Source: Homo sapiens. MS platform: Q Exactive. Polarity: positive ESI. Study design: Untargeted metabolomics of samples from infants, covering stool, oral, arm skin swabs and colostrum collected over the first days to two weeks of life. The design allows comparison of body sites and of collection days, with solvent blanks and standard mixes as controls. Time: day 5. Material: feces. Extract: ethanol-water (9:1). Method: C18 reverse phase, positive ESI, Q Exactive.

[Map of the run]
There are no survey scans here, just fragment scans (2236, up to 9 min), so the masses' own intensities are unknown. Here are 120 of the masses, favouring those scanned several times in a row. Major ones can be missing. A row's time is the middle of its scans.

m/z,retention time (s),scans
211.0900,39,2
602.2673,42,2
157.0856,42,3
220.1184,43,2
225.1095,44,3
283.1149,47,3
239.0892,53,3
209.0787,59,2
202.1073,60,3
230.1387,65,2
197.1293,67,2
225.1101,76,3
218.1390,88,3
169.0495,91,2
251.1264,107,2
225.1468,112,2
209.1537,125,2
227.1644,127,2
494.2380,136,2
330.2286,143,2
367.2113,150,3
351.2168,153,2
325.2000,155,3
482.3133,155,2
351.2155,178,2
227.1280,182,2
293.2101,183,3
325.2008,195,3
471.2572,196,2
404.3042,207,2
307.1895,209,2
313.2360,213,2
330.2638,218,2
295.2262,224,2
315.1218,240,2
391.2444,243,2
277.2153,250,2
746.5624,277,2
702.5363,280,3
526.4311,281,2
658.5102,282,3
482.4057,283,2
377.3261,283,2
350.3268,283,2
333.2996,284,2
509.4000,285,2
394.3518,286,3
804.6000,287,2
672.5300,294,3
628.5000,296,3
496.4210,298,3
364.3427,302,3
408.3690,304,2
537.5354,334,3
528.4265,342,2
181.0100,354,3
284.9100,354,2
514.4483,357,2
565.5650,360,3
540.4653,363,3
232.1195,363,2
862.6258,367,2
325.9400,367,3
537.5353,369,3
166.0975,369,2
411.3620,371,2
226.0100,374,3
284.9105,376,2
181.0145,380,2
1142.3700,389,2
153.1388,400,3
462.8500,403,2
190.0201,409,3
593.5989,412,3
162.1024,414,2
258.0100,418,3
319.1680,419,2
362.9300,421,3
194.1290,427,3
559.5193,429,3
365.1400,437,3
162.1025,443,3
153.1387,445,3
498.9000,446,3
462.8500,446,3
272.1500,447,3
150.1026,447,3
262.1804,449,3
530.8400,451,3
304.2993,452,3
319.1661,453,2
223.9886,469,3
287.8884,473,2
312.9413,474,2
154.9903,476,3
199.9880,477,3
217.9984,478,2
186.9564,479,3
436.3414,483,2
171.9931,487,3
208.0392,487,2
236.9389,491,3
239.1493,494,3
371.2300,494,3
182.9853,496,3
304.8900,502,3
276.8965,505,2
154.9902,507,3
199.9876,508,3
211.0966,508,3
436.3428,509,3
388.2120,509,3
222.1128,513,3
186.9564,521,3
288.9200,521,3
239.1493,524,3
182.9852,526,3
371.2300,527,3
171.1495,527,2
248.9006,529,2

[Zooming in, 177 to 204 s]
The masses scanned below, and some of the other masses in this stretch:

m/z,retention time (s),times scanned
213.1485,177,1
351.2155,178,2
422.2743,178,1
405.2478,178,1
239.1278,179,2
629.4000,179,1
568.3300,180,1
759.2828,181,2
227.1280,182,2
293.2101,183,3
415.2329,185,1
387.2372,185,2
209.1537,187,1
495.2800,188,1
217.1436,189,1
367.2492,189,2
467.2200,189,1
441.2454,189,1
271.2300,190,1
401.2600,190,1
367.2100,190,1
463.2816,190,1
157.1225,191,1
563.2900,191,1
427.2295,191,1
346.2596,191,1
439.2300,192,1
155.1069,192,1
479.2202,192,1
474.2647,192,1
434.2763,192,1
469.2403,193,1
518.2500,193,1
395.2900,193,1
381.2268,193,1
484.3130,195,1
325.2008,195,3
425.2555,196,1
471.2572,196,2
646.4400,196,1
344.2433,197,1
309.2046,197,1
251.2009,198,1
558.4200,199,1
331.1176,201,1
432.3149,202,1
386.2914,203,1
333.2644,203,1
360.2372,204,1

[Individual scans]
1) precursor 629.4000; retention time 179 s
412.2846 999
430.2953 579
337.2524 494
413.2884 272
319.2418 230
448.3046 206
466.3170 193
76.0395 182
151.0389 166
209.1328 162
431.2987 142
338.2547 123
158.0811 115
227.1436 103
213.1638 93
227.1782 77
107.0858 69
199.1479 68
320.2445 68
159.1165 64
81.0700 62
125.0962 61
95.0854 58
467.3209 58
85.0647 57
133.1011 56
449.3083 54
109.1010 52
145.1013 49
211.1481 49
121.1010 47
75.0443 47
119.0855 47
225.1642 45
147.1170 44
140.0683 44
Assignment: By mass alone: 159.1165 C12H15+, 133.1011 C10H13+, 109.1010 C8H13+, 107.0858 C8H11+, 95.0854 C7H11+, 81.0700 C6H9+, 76.0395 C2H6NO2+.

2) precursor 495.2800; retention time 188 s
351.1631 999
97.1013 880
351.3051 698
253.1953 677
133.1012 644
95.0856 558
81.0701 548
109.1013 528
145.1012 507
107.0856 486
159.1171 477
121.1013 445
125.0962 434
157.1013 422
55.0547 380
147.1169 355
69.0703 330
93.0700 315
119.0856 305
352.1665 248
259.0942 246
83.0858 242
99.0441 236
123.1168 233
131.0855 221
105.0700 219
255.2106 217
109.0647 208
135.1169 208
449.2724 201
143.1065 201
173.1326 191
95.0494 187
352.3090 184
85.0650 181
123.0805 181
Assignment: By mass alone: 173.1326 C13H17+, 159.1171 C12H15+, 157.1013 C12H13+, 147.1169 C11H15+, 145.1012 C11H13+, 135.1169 C10H15+, 133.1012 C10H13+, 131.0855 C10H11+, 123.1168 C9H15+, 121.1013 C9H13+, 119.0856 C9H11+, 109.1013 C8H13+, 107.0856 C8H11+, 105.0700 C8H9+, 97.1013 C7H13+, 95.0856 C7H11+, 93.0700 C7H9+, 83.0858 C6H11+, 81.0701 C6H9+, 69.0703 C5H9+, 55.0547 C4H7+. Candidate ion formulas, none certain: C27H43O6S+, score 0.16. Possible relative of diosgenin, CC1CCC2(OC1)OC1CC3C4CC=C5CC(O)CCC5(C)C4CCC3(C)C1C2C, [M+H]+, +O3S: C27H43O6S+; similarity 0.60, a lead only.

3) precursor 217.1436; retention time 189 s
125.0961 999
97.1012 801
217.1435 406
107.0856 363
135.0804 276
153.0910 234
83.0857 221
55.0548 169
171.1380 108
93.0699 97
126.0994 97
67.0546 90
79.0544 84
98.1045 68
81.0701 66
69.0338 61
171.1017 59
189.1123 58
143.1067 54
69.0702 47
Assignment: [M+H]+ of C11H20O4; best candidate, uncertain: azelaic acid monoethyl ester, CCOC(=O)CCCCCCCC(=O)O.
Peak formulas, by exact mass:
- 55.0548 C4H7+
- 67.0546 C5H7+
- 69.0338 C4H5O+
- 69.0702 C5H9+
- 79.0544 C6H7+
- 81.0701 C6H9+
- 83.0857 C6H11+
- 93.0699 C7H9+
- 97.1012 C7H13+
- 107.0856 C8H11+
- 125.0961 C8H13O+
- 135.0804 C9H11O+
- 143.1067 C8H15O2+
- 153.0910 C9H13O2+
- 171.1017 C9H15O3+
- 171.1380 C10H19O2+
- 189.1123 C9H17O4+
- 217.1435 C11H21O4+ (precursor)
Chance of each structure for C11H20O4 [M+H]+:
- azelaic acid monoethyl ester, CCOC(=O)CCCCCCCC(=O)O: 55%
- Undecanedioic acid, O=C(O)CCCCCCCCCC(=O)O: 3%
- none of these: 42%

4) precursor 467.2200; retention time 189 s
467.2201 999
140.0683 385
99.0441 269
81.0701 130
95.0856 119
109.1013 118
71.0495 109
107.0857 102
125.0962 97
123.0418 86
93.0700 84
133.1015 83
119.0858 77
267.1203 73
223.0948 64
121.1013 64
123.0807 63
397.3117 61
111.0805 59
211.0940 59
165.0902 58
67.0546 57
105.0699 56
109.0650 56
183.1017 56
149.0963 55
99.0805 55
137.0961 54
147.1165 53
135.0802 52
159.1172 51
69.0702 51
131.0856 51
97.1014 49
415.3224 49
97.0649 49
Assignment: By mass alone: 159.1172 C12H15+, 147.1165 C11H15+, 133.1015 C10H13+, 131.0856 C10H11+, 121.1013 C9H13+, 119.0858 C9H11+, 109.1013 C8H13+, 107.0857 C8H11+, 105.0699 C8H9+, 97.1014 C7H13+, 95.0856 C7H11+, 93.0700 C7H9+, 81.0701 C6H9+, 71.0495 C4H7O+, 69.0702 C5H9+, 67.0546 C5H7+.

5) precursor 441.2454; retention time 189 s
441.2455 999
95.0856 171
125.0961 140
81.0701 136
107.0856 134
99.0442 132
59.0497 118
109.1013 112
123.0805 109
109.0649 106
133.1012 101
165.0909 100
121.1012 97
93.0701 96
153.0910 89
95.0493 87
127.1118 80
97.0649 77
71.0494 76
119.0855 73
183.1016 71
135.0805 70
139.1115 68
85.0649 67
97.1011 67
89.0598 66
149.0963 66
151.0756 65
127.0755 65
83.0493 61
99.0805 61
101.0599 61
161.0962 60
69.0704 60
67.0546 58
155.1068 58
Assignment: Best ion formula, uncertain: C23H37O8+. May be an in-source fragment.
Peak formulas, by exact mass:
- 59.0497 C3H7O+
- 67.0546 C5H7+
- 69.0704 C5H9+
- 71.0494 C4H7O+
- 81.0701 C6H9+
- 83.0493 C5H7O+
- 85.0649 C5H9O+
- 89.0598 C4H9O2+
- 93.0701 C7H9+
- 95.0493 C6H7O+
- 95.0856 C7H11+
- 97.0649 C6H9O+
- 97.1011 C7H13+
- 99.0442 C5H7O2+
- 99.0805 C6H11O+
- 101.0599 C5H9O2+
- 107.0856 C8H11+
- 109.0649 C7H9O+
- 109.1013 C8H13+
- 119.0855 C9H11+
- 121.1012 C9H13+
- 123.0805 C8H11O+
- 125.0961 C8H13O+
- 127.0755 C7H11O2+
- 127.1118 C8H15O+
- 133.1012 C10H13+
- 135.0805 C9H11O+
- 139.1115 C9H15O+
- 149.0963 C10H13O+
- 151.0756 C9H11O2+
- 153.0910 C9H13O2+
- 155.1068 C9H15O2+
- 161.0962 C11H13O+
- 165.0909 C10H13O2+
- 183.1016 C10H15O3+
- 441.2455 C23H37O8+ (precursor)

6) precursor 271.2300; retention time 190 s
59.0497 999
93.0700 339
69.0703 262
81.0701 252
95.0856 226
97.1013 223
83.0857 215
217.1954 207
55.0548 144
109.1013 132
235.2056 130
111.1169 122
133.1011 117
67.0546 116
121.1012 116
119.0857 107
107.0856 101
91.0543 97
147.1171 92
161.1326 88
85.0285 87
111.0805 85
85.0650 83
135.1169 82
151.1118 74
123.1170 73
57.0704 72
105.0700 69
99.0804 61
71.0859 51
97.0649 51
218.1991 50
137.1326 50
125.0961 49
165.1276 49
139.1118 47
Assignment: By mass alone: 71.0859 C5H11+, 69.0703 C5H9+, 67.0546 C5H7+, 59.0497 C3H7O+, 57.0704 C4H9+, 55.0548 C4H7+.

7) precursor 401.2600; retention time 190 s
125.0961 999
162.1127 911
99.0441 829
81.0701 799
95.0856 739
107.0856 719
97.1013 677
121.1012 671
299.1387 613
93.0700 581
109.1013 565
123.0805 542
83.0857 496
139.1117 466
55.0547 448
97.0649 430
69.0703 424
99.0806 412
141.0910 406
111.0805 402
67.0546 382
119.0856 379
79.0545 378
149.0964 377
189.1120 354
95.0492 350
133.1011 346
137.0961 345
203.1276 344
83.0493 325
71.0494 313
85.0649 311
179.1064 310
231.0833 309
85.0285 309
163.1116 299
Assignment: By mass alone: 133.1011 C10H13+, 121.1012 C9H13+, 119.0856 C9H11+, 109.1013 C8H13+, 107.0856 C8H11+, 97.1013 C7H13+, 95.0856 C7H11+, 93.0700 C7H9+, 85.0285 C4H5O2+, 83.0857 C6H11+, 81.0701 C6H9+, 79.0545 C6H7+, 69.0703 C5H9+, 67.0546 C5H7+, 55.0547 C4H7+.

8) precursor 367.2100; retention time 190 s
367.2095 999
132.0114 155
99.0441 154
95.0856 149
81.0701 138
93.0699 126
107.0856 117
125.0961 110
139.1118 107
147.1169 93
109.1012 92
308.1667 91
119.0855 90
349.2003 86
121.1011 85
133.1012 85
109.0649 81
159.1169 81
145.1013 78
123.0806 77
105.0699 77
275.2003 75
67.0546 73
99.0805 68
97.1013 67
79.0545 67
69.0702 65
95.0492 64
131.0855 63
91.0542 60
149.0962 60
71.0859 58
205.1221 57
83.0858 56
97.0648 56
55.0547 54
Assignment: Ion C20H31O6+, likely [M+H]+ of C20H30O6; structure open. A better scan would help confirm this.
Peak formulas, by exact mass:
- 55.0547 C4H7+
- 67.0546 C5H7+
- 69.0702 C5H9+
- 71.0859 C5H11+
- 79.0545 C6H7+
- 81.0701 C6H9+
- 83.0858 C6H11+
- 91.0542 C7H7+
- 93.0699 C7H9+
- 95.0492 C6H7O+
- 95.0856 C7H11+
- 97.0648 C6H9O+
- 97.1013 C7H13+
- 99.0441 C5H7O2+
- 99.0805 C6H11O+
- 105.0699 C8H9+
- 107.0856 C8H11+
- 109.0649 C7H9O+
- 109.1012 C8H13+
- 119.0855 C9H11+
- 121.1011 C9H13+
- 123.0806 C8H11O+
- 125.0961 C8H13O+
- 131.0855 C10H11+
- 133.1012 C10H13+
- 139.1118 C9H15O+
- 145.1013 C11H13+
- 147.1169 C11H15+
- 149.0962 C10H13O+
- 159.1169 C12H15+
- 205.1221 C13H17O2+
- 275.2003 C18H27O2+
- 349.2003 C20H29O5+
- 367.2095 C20H31O6+ (precursor)

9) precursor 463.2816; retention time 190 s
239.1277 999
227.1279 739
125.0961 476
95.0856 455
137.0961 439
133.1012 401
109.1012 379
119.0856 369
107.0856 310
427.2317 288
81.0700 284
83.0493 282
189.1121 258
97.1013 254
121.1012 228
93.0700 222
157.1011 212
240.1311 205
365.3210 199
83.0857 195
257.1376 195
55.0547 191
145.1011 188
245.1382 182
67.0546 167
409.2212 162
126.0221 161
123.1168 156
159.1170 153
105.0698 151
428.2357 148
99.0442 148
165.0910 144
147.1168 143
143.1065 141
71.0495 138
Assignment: Best ion formula, uncertain: C28H40NaO4+. Another ion of the same compound would help confirm this.
Peak formulas, by exact mass:
- 55.0547 C4H7+
- 67.0546 C5H7+
- 71.0495 C4H7O+
- 81.0700 C6H9+
- 83.0493 C5H7O+
- 83.0857 C6H11+
- 93.0700 C7H9+
- 95.0856 C7H11+
- 97.1013 C7H13+
- 99.0442 C5H7O2+
- 105.0698 C8H9+
- 107.0856 C8H11+
- 109.1012 C8H13+
- 119.0856 C9H11+
- 121.1012 C9H13+
- 123.1168 C9H15+
- 125.0961 C8H13O+
- 133.1012 C10H13+
- 137.0961 C9H13O+
- 143.1065 C8H15O2+
- 145.1011 C11H13+
- 147.1168 C11H15+
- 157.1011 C12H13+
- 159.1170 C12H15+
- 165.0910 C10H13O2+
- 189.1121 C9H17O4+
- 227.1279 C12H19O4+
- 239.1277 C13H19O4+

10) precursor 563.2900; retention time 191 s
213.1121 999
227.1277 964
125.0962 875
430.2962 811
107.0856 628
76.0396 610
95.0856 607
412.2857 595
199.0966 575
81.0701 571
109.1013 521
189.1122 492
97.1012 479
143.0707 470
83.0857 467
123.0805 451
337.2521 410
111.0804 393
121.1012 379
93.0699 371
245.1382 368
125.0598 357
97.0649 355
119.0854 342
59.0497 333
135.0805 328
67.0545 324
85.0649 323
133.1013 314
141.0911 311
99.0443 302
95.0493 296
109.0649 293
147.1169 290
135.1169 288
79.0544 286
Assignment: By mass alone: 147.1169 C11H15+, 135.1169 C10H15+, 133.1013 C10H13+, 121.1012 C9H13+, 119.0854 C9H11+, 109.1013 C8H13+, 107.0856 C8H11+, 97.1012 C7H13+, 95.0856 C7H11+, 93.0699 C7H9+, 83.0857 C6H11+, 81.0701 C6H9+, 79.0544 C6H7+, 76.0396 C2H6NO2+, 67.0545 C5H7+, 59.0497 C3H7O+.

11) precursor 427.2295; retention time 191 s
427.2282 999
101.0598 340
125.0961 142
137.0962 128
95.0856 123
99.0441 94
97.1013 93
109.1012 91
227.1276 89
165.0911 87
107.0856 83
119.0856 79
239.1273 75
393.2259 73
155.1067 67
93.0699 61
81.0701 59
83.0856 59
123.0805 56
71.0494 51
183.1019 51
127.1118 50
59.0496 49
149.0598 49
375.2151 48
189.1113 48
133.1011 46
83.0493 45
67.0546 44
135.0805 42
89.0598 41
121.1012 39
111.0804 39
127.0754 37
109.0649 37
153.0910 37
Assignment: Best ion formula, uncertain: C20H36NaO8+. Another ion of the same compound would help confirm this.
Peak formulas, by exact mass:
- 59.0496 C3H7O+
- 67.0546 C5H7+
- 71.0494 C4H7O+
- 81.0701 C6H9+
- 83.0493 C5H7O+
- 83.0856 C6H11+
- 89.0598 C4H9O2+
- 93.0699 C7H9+
- 95.0856 C7H11+
- 97.1013 C7H13+
- 99.0441 C5H7O2+
- 101.0598 C5H9O2+
- 107.0856 C8H11+
- 109.0649 C7H9O+
- 109.1012 C8H13+
- 111.0804 C7H11O+
- 119.0856 C9H11+
- 121.1012 C9H13+
- 123.0805 C8H11O+
- 125.0961 C8H13O+
- 127.0754 C7H11O2+
- 127.1118 C8H15O+
- 133.1011 C10H13+
- 135.0805 C9H11O+
- 137.0962 C9H13O+
- 149.0598 C9H9O2+
- 153.0910 C9H13O2+
- 155.1067 C9H15O2+
- 165.0911 C10H13O2+
- 183.1019 C10H15O3+
- 189.1113 C9H17O4+
- 227.1276 C12H19O4+
- 239.1273 C13H19O4+
- 427.2282 C20H36NaO8+ (precursor)

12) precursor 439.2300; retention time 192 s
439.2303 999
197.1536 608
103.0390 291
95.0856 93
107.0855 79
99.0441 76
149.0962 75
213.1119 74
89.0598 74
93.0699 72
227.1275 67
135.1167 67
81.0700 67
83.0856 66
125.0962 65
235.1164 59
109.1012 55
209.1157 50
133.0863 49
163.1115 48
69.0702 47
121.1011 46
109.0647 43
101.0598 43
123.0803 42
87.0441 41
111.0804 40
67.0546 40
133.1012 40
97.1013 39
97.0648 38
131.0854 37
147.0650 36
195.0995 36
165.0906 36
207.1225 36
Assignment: Ion C21H36NaO8+, likely [M+Na]+ of C21H36O8; structure open. A better scan would help confirm this.
Peak formulas, by exact mass:
- 67.0546 C5H7+
- 69.0702 C5H9+
- 81.0700 C6H9+
- 83.0856 C6H11+
- 87.0441 C4H7O2+
- 89.0598 C4H9O2+
- 93.0699 C7H9+
- 95.0856 C7H11+
- 97.0648 C6H9O+
- 97.1013 C7H13+
- 99.0441 C5H7O2+
- 101.0598 C5H9O2+
- 103.0390 C4H7O3+
- 107.0855 C8H11+
- 109.0647 C7H9O+
- 109.1012 C8H13+
- 111.0804 C7H11O+
- 121.1011 C9H13+
- 123.0803 C8H11O+
- 125.0962 C8H13O+
- 131.0854 C10H11+
- 133.0863 C6H13O3+
- 133.1012 C10H13+
- 135.1167 C10H15+
- 147.0650 C6H11O4+
- 149.0962 C10H13O+
- 163.1115 C11H15O+
- 165.0906 C10H13O2+
- 195.0995 C9H16NaO3+
- 197.1536 C12H21O2+
- 207.1225 C9H19O5+
- 209.1157 C10H18NaO3+
- 213.1119 C11H17O4+
- 227.1275 C12H19O4+
- 235.1164 C10H19O6+
- 439.2303 C21H36NaO8+ (precursor)

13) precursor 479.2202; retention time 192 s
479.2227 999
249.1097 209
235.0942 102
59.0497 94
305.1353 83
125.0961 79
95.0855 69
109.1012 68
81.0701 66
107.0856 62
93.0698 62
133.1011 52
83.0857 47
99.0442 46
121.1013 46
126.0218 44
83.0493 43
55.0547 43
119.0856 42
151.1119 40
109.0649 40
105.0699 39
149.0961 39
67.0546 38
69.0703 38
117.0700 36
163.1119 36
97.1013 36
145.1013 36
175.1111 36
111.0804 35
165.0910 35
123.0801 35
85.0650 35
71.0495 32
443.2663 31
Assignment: By mass alone: 145.1013 C11H13+, 133.1011 C10H13+, 121.1013 C9H13+, 119.0856 C9H11+, 117.0700 C9H9+, 109.1012 C8H13+, 107.0856 C8H11+, 105.0699 C8H9+, 97.1013 C7H13+, 95.0855 C7H11+, 93.0698 C7H9+, 83.0857 C6H11+, 81.0701 C6H9+, 69.0703 C5H9+, 67.0546 C5H7+, 59.0497 C3H7O+, 55.0547 C4H7+. Candidate ion formulas, none certain: C20H35N2O11+, score 0.10.

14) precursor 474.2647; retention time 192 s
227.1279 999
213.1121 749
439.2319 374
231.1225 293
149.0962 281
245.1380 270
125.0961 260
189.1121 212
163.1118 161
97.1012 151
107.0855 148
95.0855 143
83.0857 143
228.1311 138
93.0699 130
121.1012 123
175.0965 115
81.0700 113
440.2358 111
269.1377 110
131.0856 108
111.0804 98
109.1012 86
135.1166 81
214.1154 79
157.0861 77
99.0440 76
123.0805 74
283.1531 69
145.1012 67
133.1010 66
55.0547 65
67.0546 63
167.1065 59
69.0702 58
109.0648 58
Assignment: By mass alone: 145.1012 C11H13+, 135.1166 C10H15+, 133.1010 C10H13+, 131.0856 C10H11+, 121.1012 C9H13+, 109.1012 C8H13+, 107.0855 C8H11+, 97.1012 C7H13+, 95.0855 C7H11+, 93.0699 C7H9+, 83.0857 C6H11+, 81.0700 C6H9+, 69.0702 C5H9+, 67.0546 C5H7+, 55.0547 C4H7+.

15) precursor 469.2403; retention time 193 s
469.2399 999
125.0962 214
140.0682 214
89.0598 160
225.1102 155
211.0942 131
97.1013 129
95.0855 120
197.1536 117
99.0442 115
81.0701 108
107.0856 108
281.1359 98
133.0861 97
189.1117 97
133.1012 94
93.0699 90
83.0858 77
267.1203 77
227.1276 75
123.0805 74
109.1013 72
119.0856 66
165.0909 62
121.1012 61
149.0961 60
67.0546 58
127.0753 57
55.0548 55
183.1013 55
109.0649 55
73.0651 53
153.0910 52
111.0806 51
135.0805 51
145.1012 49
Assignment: Ion C22H38NaO9+, likely [M+Na]+ of C22H38O9; structure open. A better scan would help confirm this.
Peak formulas, by exact mass:
- 55.0548 C4H7+
- 67.0546 C5H7+
- 73.0651 C4H9O+
- 81.0701 C6H9+
- 83.0858 C6H11+
- 89.0598 C4H9O2+
- 93.0699 C7H9+
- 95.0855 C7H11+
- 97.1013 C7H13+
- 99.0442 C5H7O2+
- 107.0856 C8H11+
- 109.0649 C7H9O+
- 109.1013 C8H13+
- 111.0806 C7H11O+
- 119.0856 C9H11+
- 121.1012 C9H13+
- 123.0805 C8H11O+
- 125.0962 C8H13O+
- 127.0753 C7H11O2+
- 133.0861 C6H13O3+
- 133.1012 C10H13+
- 135.0805 C9H11O+
- 145.1012 C11H13+
- 149.0961 C10H13O+
- 153.0910 C9H13O2+
- 165.0909 C10H13O2+
- 183.1013 C10H15O3+
- 189.1117 C9H17O4+
- 197.1536 C12H21O2+
- 211.0942 C9H16NaO4+
- 225.1102 C10H18NaO4+
- 227.1276 C12H19O4+
- 267.1203 C12H20NaO5+
- 281.1359 C13H22NaO5+
- 469.2399 C22H38NaO9+ (precursor)

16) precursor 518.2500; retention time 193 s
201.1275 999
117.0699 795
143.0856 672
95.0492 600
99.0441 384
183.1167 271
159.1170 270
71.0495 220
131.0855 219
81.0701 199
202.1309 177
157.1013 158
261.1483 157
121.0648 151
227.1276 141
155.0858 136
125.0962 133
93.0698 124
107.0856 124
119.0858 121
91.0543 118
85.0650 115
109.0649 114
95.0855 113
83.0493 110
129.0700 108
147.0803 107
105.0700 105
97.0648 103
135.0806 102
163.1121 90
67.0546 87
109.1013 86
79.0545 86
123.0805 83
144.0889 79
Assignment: By mass alone: 159.1170 C12H15+, 157.1013 C12H13+, 155.0858 C12H11+, 143.0856 C11H11+, 131.0855 C10H11+, 129.0700 C10H9+, 119.0858 C9H11+, 117.0699 C9H9+, 109.1013 C8H13+, 107.0856 C8H11+, 105.0700 C8H9+, 95.0855 C7H11+, 93.0698 C7H9+, 91.0543 C7H7+, 81.0701 C6H9+, 79.0545 C6H7+, 71.0495 C4H7O+, 67.0546 C5H7+.

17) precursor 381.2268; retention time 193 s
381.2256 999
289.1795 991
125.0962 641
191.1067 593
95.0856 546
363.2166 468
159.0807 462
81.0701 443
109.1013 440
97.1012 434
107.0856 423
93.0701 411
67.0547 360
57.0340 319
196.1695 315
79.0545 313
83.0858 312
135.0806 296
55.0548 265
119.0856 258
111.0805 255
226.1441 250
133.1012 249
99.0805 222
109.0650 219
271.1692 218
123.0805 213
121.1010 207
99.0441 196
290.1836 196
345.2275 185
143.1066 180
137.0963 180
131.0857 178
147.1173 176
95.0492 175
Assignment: Tentatively the lipid MG 18:5;O2 (C21H32O6, [M+H]+). A better scan would help confirm this.
Peak formulas, by exact mass:
- 55.0548 C4H7+
- 57.0340 C3H5O+
- 67.0547 C5H7+
- 79.0545 C6H7+
- 81.0701 C6H9+
- 83.0858 C6H11+
- 93.0701 C7H9+
- 95.0492 C6H7O+
- 95.0856 C7H11+
- 97.1012 C7H13+
- 99.0441 C5H7O2+
- 99.0805 C6H11O+
- 107.0856 C8H11+
- 109.0650 C7H9O+
- 109.1013 C8H13+
- 111.0805 C7H11O+
- 119.0856 C9H11+
- 121.1010 C9H13+
- 123.0805 C8H11O+
- 125.0962 C8H13O+
- 131.0857 C10H11+
- 133.1012 C10H13+
- 135.0806 C9H11O+
- 137.0963 C9H13O+
- 143.1066 C8H15O2+
- 147.1173 C11H15+
- 159.0807 C11H11O+
- 191.1067 C12H15O2+
- 271.1692 C18H23O2+
- 289.1795 C18H25O3+
- 363.2166 C21H31O5+
- 381.2256 C21H33O6+ (precursor)

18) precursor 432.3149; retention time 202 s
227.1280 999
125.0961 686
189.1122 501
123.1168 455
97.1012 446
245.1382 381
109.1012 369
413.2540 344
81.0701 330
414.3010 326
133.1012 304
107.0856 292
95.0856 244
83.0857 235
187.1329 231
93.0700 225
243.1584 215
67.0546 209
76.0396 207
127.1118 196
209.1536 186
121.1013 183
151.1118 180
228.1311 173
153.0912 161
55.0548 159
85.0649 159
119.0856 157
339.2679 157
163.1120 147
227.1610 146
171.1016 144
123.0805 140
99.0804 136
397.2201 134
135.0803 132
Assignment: Candidate ion formulas, none certain: C23H46NO4S+, score 0.63. If right, neutral C23H45NO4S, [M+H]+. Under C23H46NO4S+: assigned ions: 243.1584 C13H23O4+, 227.1280 C12H19O4+, 209.1536 C13H21O2+, 189.1122 C9H17O4+, 187.1329 C10H19O3+, 171.1016 C9H15O3+, 163.1120 C11H15O+, 153.0912 C9H13O2+, 151.1118 C10H15O+, 135.0803 C9H11O+, 133.1012 C10H13+, 127.1118 C8H15O+, 125.0961 C8H13O+, 123.1168 C9H15+, 123.0805 C8H11O+, 121.1013 C9H13+, 119.0856 C9H11+, 109.1012 C8H13+, 107.0856 C8H11+, 99.0804 C6H11O+, 97.1012 C7H13+, 95.0856 C7H11+, 93.0700 C7H9+, 85.0649 C5H9O+, 83.0857 C6H11+, 81.0701 C6H9+, 76.0396 C2H6NO2+, 67.0546 C5H7+, 55.0548 C4H7+.

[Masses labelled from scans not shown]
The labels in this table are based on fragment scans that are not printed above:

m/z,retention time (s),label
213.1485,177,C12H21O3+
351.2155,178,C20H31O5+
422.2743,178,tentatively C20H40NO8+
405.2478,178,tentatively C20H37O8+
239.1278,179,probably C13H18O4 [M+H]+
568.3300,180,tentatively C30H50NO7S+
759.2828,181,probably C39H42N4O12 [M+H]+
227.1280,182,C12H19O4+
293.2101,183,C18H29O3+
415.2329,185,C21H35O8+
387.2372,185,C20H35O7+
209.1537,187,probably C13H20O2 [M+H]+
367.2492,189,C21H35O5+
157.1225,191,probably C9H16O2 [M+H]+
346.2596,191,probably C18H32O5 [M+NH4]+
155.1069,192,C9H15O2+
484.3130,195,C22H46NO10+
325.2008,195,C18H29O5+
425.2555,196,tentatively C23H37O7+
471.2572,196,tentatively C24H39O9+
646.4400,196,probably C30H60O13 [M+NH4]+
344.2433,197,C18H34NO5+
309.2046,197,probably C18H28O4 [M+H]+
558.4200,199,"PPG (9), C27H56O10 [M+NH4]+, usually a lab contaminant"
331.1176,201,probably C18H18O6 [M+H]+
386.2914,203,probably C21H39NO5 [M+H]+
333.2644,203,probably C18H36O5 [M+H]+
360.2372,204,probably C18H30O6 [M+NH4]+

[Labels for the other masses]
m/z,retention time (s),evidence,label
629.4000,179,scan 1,no label
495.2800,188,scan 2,no label
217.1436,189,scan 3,"tentatively azelaic acid monoethyl ester, C11H20O4 [M+H]+"
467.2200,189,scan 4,no label
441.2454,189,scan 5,tentatively C23H37O8+
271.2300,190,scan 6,no label
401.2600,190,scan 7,no label
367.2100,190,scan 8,probably C20H30O6 [M+H]+
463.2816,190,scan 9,tentatively C28H40NaO4+
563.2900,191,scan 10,no label
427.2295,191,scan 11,tentatively C20H36NaO8+
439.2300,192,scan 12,probably C21H36O8 [M+Na]+
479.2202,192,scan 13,no label
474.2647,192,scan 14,no label
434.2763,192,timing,probably [M+NH4]+ of the molecule that gives 439.2300 (C21H36O8)
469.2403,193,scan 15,probably C22H38O9 [M+Na]+
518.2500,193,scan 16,no label
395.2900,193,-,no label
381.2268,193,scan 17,"tentatively MG 18:5;O2, C21H32O6 [M+H]+"
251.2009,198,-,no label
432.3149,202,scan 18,no label

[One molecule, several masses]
- At 192 s, 2 masses probably come from one molecule, C21H36O8: 439.2300 [M+Na]+ and 434.2763 [M+NH4]+.